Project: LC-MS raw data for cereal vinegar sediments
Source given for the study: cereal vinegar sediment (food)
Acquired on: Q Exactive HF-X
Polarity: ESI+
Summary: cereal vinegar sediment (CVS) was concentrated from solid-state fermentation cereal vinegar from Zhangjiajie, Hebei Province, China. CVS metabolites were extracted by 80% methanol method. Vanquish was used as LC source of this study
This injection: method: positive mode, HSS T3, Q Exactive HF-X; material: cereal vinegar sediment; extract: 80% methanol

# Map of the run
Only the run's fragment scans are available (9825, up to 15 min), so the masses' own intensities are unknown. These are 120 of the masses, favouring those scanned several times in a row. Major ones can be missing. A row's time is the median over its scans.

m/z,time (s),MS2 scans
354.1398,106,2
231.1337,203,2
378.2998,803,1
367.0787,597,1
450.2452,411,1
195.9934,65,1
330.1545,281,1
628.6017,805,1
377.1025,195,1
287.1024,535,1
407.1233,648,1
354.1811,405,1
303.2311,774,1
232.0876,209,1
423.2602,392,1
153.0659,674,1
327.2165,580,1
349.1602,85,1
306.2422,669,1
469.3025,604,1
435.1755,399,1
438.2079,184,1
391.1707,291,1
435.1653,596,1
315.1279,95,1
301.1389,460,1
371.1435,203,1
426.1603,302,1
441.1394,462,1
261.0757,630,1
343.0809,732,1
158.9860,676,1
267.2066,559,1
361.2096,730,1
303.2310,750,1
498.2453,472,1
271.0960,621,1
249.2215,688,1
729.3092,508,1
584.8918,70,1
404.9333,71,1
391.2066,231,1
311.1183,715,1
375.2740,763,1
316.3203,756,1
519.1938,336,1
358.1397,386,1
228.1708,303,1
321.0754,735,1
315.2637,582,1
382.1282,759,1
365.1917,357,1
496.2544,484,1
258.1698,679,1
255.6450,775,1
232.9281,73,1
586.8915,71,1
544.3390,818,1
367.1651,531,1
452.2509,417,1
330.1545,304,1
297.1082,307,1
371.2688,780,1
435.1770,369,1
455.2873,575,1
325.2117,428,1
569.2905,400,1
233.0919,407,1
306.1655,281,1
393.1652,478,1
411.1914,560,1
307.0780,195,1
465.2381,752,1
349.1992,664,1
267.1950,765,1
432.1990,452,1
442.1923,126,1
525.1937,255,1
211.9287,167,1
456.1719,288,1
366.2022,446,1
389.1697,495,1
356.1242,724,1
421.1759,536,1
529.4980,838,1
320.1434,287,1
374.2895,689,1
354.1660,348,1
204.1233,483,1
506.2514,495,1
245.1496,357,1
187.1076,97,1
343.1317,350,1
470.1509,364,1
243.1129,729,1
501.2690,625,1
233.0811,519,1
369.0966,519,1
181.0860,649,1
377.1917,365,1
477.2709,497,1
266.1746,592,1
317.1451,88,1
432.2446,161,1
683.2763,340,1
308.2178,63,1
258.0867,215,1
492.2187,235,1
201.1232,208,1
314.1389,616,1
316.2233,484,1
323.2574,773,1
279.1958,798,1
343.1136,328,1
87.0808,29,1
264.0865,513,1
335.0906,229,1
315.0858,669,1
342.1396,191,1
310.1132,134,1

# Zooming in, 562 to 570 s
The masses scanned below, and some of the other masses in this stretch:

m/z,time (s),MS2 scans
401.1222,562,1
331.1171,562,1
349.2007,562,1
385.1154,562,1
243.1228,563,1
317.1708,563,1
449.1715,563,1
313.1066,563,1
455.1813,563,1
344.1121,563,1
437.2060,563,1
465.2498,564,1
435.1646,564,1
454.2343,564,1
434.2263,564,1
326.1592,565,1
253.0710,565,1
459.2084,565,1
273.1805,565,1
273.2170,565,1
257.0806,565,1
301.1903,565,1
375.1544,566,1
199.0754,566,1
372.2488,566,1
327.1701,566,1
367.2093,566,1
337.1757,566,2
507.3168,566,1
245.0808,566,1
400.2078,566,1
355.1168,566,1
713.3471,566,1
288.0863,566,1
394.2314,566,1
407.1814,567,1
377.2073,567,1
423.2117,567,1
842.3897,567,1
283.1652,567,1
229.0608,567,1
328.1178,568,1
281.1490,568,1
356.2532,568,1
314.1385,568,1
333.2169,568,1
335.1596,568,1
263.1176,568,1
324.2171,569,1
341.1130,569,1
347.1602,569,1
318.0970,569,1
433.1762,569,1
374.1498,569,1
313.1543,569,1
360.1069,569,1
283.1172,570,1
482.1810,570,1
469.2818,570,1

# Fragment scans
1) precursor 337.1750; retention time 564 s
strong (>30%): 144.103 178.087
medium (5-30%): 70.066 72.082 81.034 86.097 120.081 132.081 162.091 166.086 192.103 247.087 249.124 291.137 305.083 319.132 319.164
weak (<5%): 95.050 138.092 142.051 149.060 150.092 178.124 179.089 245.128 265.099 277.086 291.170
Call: Fragment formulas: 249.124 C13H17N2O3+, 178.087 C10H12NO2+, 166.086 C9H12NO2+, 162.091 C10H12NO+, 144.103 C7H14NO2+, 120.081 C8H10N+. Likely formula C17H24N2O5 ([M+H]+, ion C17H25N2O5+). Class: Carboxylic acids and derivatives.

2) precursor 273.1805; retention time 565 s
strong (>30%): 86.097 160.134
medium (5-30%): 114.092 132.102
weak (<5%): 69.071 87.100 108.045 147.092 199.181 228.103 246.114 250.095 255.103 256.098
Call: Assigned ions: 160.134 C8H18NO2+, 132.102 C6H14NO2+, 86.097 C5H12N+. Likely formula C13H24N2O4 ([M+H]+, ion C13H25N2O4+). Class: Carboxylic acids and derivatives.

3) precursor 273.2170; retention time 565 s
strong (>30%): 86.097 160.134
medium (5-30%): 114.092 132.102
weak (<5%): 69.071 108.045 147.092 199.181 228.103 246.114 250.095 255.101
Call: Fragments: 160.134 C8H18NO2+, 86.097 C5H12N+. Likely formula C14H28N2O3 ([M+H]+, ion C14H29N2O3+). Class: Carboxylic acids and derivatives.

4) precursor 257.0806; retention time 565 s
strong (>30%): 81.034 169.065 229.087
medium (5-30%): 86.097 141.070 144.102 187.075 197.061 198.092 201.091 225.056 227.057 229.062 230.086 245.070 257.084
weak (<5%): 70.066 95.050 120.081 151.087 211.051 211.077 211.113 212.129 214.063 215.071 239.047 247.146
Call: Fragments: 229.087 C14H13O3+, 197.061 C13H9O2+, 169.065 C12H9O+, 81.034 C5H5O+. Composition C15H13O4+; not identified further.

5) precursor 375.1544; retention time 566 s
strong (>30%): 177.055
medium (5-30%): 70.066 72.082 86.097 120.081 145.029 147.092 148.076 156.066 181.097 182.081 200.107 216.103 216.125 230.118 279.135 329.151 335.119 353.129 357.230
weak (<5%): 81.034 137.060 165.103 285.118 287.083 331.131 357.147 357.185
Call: Likely formula C19H22N2O6 ([M+H]+, ion C19H23N2O6+).

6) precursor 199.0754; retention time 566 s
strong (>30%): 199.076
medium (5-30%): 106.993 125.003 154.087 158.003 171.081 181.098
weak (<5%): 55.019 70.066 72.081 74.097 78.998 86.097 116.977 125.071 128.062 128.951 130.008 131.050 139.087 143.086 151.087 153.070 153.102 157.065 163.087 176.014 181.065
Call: Precursor loses CO to 171.081, CH2O2 to 153.070. Ion formula probably C13H11O2+. The call may need more than this one scan.

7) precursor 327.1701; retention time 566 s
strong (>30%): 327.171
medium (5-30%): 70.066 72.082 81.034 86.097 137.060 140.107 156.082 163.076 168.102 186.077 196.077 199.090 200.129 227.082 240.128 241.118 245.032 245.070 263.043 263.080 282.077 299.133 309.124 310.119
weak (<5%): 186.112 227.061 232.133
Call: Likely metal adduct ion.

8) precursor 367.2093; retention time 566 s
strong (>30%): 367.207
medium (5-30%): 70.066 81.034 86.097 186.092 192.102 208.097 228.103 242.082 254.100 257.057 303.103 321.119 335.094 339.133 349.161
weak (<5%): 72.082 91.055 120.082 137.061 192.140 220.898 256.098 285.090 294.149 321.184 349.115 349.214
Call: Small ions: 120.082 C8H10N+, 86.097 C5H12N+, 81.034 C5H5O+, 72.082 C4H10N+, 70.066 C4H8N+. Often a marker: 120.082 (phenylalanine immonium), 86.097 (leucine or isoleucine immonium), 70.066 (proline immonium); isomers are possible. Formula: undetermined. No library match.

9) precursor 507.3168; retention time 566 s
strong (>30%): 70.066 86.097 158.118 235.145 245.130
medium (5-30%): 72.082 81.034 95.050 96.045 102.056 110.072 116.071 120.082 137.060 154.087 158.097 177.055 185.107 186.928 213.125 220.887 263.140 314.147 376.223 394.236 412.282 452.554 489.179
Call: Ion formula probably C26H43N4O6+. This ion alone may not settle the call.

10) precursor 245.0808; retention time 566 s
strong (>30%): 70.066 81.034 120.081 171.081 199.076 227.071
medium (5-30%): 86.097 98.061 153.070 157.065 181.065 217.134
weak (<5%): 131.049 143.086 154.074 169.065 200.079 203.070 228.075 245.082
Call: Precursor loses H2O to 227.071, CH2O2 to 199.076, C2H2O3 to 171.081. Small ions: 98.061 C5H8NO+, 86.097 C5H12N+, 81.034 C5H5O+, 70.066 C4H8N+. Often a marker: 70.066 (proline immonium); isomers are possible. Formula: undetermined. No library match.

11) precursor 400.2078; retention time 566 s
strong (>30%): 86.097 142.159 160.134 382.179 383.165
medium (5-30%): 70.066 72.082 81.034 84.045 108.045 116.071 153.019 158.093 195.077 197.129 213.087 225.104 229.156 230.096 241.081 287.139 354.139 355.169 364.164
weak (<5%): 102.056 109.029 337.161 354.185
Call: Small ions: 160.134 C8H18NO2+, 142.159 C9H20N+, 86.097 C5H12N+, 84.045 C4H6NO+, 70.066 C4H8N+. Often a marker: 86.097 (leucine or isoleucine immonium), 84.045 (glutamate or glutamine fragment), 70.066 (proline immonium); isomers are possible. Formula: undetermined. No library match.

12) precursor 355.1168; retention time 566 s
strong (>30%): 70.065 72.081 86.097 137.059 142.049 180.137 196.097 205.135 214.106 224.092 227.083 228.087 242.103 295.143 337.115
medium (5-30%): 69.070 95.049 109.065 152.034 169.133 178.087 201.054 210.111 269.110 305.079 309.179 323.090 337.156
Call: Small ions: 86.097 C5H12N+, 72.081 C4H10N+, 70.065 C4H8N+, 69.070 C5H9+. Often a marker: 86.097 (leucine or isoleucine immonium), 70.065 (proline immonium); isomers are possible. Formula: undetermined. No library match.

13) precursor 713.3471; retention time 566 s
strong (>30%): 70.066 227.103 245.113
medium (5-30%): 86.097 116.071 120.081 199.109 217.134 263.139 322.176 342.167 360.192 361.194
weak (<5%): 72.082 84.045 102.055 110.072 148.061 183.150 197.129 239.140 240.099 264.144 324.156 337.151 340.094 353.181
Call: Small ions: 120.081 C8H10N+, 116.071 C5H10NO2+, 86.097 C5H12N+, 70.066 C4H8N+. Often a marker: 120.081 (phenylalanine immonium), 70.066 (proline immonium); isomers are possible. Formula: undetermined. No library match.

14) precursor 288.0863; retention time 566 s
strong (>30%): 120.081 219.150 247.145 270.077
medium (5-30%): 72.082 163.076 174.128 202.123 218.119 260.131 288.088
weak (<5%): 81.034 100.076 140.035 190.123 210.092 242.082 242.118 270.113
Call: Precursor loses H2O to 270.077. Ion formula probably C15H14NO5+. The call may need more than this one scan. Some main peaks are unassigned, so the spectrum may be mixed.

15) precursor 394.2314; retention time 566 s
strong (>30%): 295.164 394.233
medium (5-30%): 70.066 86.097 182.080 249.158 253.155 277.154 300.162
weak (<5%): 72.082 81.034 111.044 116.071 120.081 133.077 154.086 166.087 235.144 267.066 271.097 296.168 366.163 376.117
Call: Assigned product ions: 295.164 C13H24N2NaO4+, 249.158 C12H22N2NaO2+, 182.080 C7H13NNaO3+. Likely formula C18H33N3O5 ([M+Na]+, ion C18H33N3NaO5+).

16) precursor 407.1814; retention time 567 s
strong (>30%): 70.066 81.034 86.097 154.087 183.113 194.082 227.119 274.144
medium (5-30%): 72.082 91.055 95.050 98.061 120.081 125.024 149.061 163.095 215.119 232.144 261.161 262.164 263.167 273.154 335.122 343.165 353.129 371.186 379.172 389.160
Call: Precursor loses C6H12O6 to 227.119. Ion formula probably C20H27N2O7+. This ion alone may not settle the call.

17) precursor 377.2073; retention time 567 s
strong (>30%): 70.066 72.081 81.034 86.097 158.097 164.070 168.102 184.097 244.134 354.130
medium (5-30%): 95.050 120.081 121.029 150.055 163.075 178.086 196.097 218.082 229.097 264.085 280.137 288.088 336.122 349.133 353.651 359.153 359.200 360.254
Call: Small ions: 158.097 C11H12N+, 86.097 C5H12N+, 81.034 C5H5O+, 72.081 C4H10N+, 70.066 C4H8N+. Often a marker: 86.097 (leucine or isoleucine immonium), 70.066 (proline immonium); isomers are possible. Formula: undetermined. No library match.

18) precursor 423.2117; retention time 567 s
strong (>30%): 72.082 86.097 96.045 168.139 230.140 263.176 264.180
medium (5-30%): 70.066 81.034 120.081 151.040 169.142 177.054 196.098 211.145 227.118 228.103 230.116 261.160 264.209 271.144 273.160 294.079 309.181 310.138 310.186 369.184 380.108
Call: Precursor loses C6H10O5 to 261.160. Small ions: 168.139 C10H18NO+, 96.045 C5H6NO+, 86.097 C5H12N+, 72.082 C4H10N+, 70.066 C4H8N+. Often a marker: 86.097 (leucine or isoleucine immonium), 70.066 (proline immonium); isomers are possible. Formula: undetermined. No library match.

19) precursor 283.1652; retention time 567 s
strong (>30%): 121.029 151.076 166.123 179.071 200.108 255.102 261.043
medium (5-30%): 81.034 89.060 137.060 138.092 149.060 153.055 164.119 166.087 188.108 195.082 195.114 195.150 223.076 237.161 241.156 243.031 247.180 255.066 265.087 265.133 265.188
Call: Precursor loses C2H2O to 241.156, CH2O2 to 237.161. Ion formula probably C14H23N2O4+. This ion alone may not settle the call.

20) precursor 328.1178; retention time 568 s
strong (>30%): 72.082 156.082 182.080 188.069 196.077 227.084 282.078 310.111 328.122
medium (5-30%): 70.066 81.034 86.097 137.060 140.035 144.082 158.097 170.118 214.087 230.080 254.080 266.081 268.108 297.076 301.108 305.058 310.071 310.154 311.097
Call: Precursor loses HCN to 301.108, C2H6O to 282.078, C5H8O4 to 196.077. Small ions: 158.097 C11H12N+, 156.082 C11H10N+, 144.082 C10H10N+, 86.097 C5H12N+, 72.082 C4H10N+. Often a marker: 86.097 (leucine or isoleucine immonium); isomers are possible. Formula: undetermined. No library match.

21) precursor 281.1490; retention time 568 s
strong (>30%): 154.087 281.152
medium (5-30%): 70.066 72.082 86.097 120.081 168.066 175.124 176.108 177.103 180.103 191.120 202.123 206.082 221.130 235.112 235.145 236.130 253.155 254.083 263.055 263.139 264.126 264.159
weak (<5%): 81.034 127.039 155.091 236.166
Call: Assigned ions: 253.155 C13H21N2O3+, 154.087 C8H12NO2+. Composition C14H21N2O4+; not identified further. May be an in-source fragment.

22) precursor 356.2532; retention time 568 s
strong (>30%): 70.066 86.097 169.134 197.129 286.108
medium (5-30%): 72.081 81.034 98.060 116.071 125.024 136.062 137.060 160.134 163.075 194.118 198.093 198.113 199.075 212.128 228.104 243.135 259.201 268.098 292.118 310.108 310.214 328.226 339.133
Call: Fragment formulas: 169.134 C9H17N2O+, 86.097 C5H12N+, 70.066 C4H8N+. Likely formula C18H33N3O4 ([M+H]+, ion C18H34N3O4+).

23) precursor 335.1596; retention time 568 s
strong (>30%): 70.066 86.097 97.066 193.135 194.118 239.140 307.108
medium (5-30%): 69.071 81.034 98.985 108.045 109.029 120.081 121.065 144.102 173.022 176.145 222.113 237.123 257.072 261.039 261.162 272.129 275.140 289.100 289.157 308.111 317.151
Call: Fragment formulas: 239.140 C12H19N2O3+, 194.118 C11H16NO2+, 193.135 C11H17N2O+. Ion formula probably C17H23N2O5+.

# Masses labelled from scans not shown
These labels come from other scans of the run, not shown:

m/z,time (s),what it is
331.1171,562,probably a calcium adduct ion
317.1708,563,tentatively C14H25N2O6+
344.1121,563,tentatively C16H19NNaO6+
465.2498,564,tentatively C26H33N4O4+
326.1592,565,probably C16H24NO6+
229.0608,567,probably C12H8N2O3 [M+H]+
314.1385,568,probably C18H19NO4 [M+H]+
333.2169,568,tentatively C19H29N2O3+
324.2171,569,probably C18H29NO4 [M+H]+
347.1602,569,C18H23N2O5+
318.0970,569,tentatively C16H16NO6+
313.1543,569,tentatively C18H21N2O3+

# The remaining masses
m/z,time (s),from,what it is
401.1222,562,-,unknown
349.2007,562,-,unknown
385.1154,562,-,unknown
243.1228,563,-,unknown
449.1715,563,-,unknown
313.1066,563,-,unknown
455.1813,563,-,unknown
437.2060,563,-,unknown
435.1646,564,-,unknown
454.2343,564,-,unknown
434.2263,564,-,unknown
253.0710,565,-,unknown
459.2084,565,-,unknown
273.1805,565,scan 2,probably C13H24N2O4 [M+H]+
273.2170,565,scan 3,probably C14H28N2O3 [M+H]+
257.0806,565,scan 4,C15H13O4+
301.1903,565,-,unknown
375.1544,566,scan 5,probably C19H22N2O6 [M+H]+
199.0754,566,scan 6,tentatively C13H11O2+
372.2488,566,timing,probably [M+H]+ of the molecule that gives 394.2314 (C18H33N3O5)
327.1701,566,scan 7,probably a metal adduct ion
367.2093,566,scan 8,unknown
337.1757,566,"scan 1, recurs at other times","probably C17H24N2O5 [M+H]+ (perhaps background, or a peak's tail)"
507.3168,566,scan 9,tentatively C26H43N4O6+
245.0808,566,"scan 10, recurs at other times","unknown (perhaps background, or a peak's tail)"
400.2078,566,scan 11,unknown
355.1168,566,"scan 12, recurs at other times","unknown (perhaps background, or a peak's tail)"
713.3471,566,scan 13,unknown
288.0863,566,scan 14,tentatively C15H14NO5+ (the spectrum may be mixed)
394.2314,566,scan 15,probably C18H33N3O5 [M+Na]+
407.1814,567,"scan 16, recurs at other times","tentatively C20H27N2O7+ (perhaps background, or a peak's tail)"
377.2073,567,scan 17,unknown
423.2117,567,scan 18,unknown
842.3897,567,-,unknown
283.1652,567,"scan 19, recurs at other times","tentatively C14H23N2O4+ (perhaps background, or a peak's tail)"
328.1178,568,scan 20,unknown
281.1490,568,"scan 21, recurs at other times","C14H21N2O4+ (perhaps background, or a peak's tail)"
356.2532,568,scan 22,probably C18H33N3O4 [M+H]+
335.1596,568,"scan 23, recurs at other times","tentatively C17H23N2O5+ (perhaps background, or a peak's tail)"
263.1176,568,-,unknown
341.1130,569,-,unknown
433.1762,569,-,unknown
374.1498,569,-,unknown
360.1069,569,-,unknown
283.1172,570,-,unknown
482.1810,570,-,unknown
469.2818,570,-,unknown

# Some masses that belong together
- At 566 s, 2 masses probably come from one molecule, C18H33N3O5: 394.2314 [M+Na]+ and 372.2488 [M+H]+.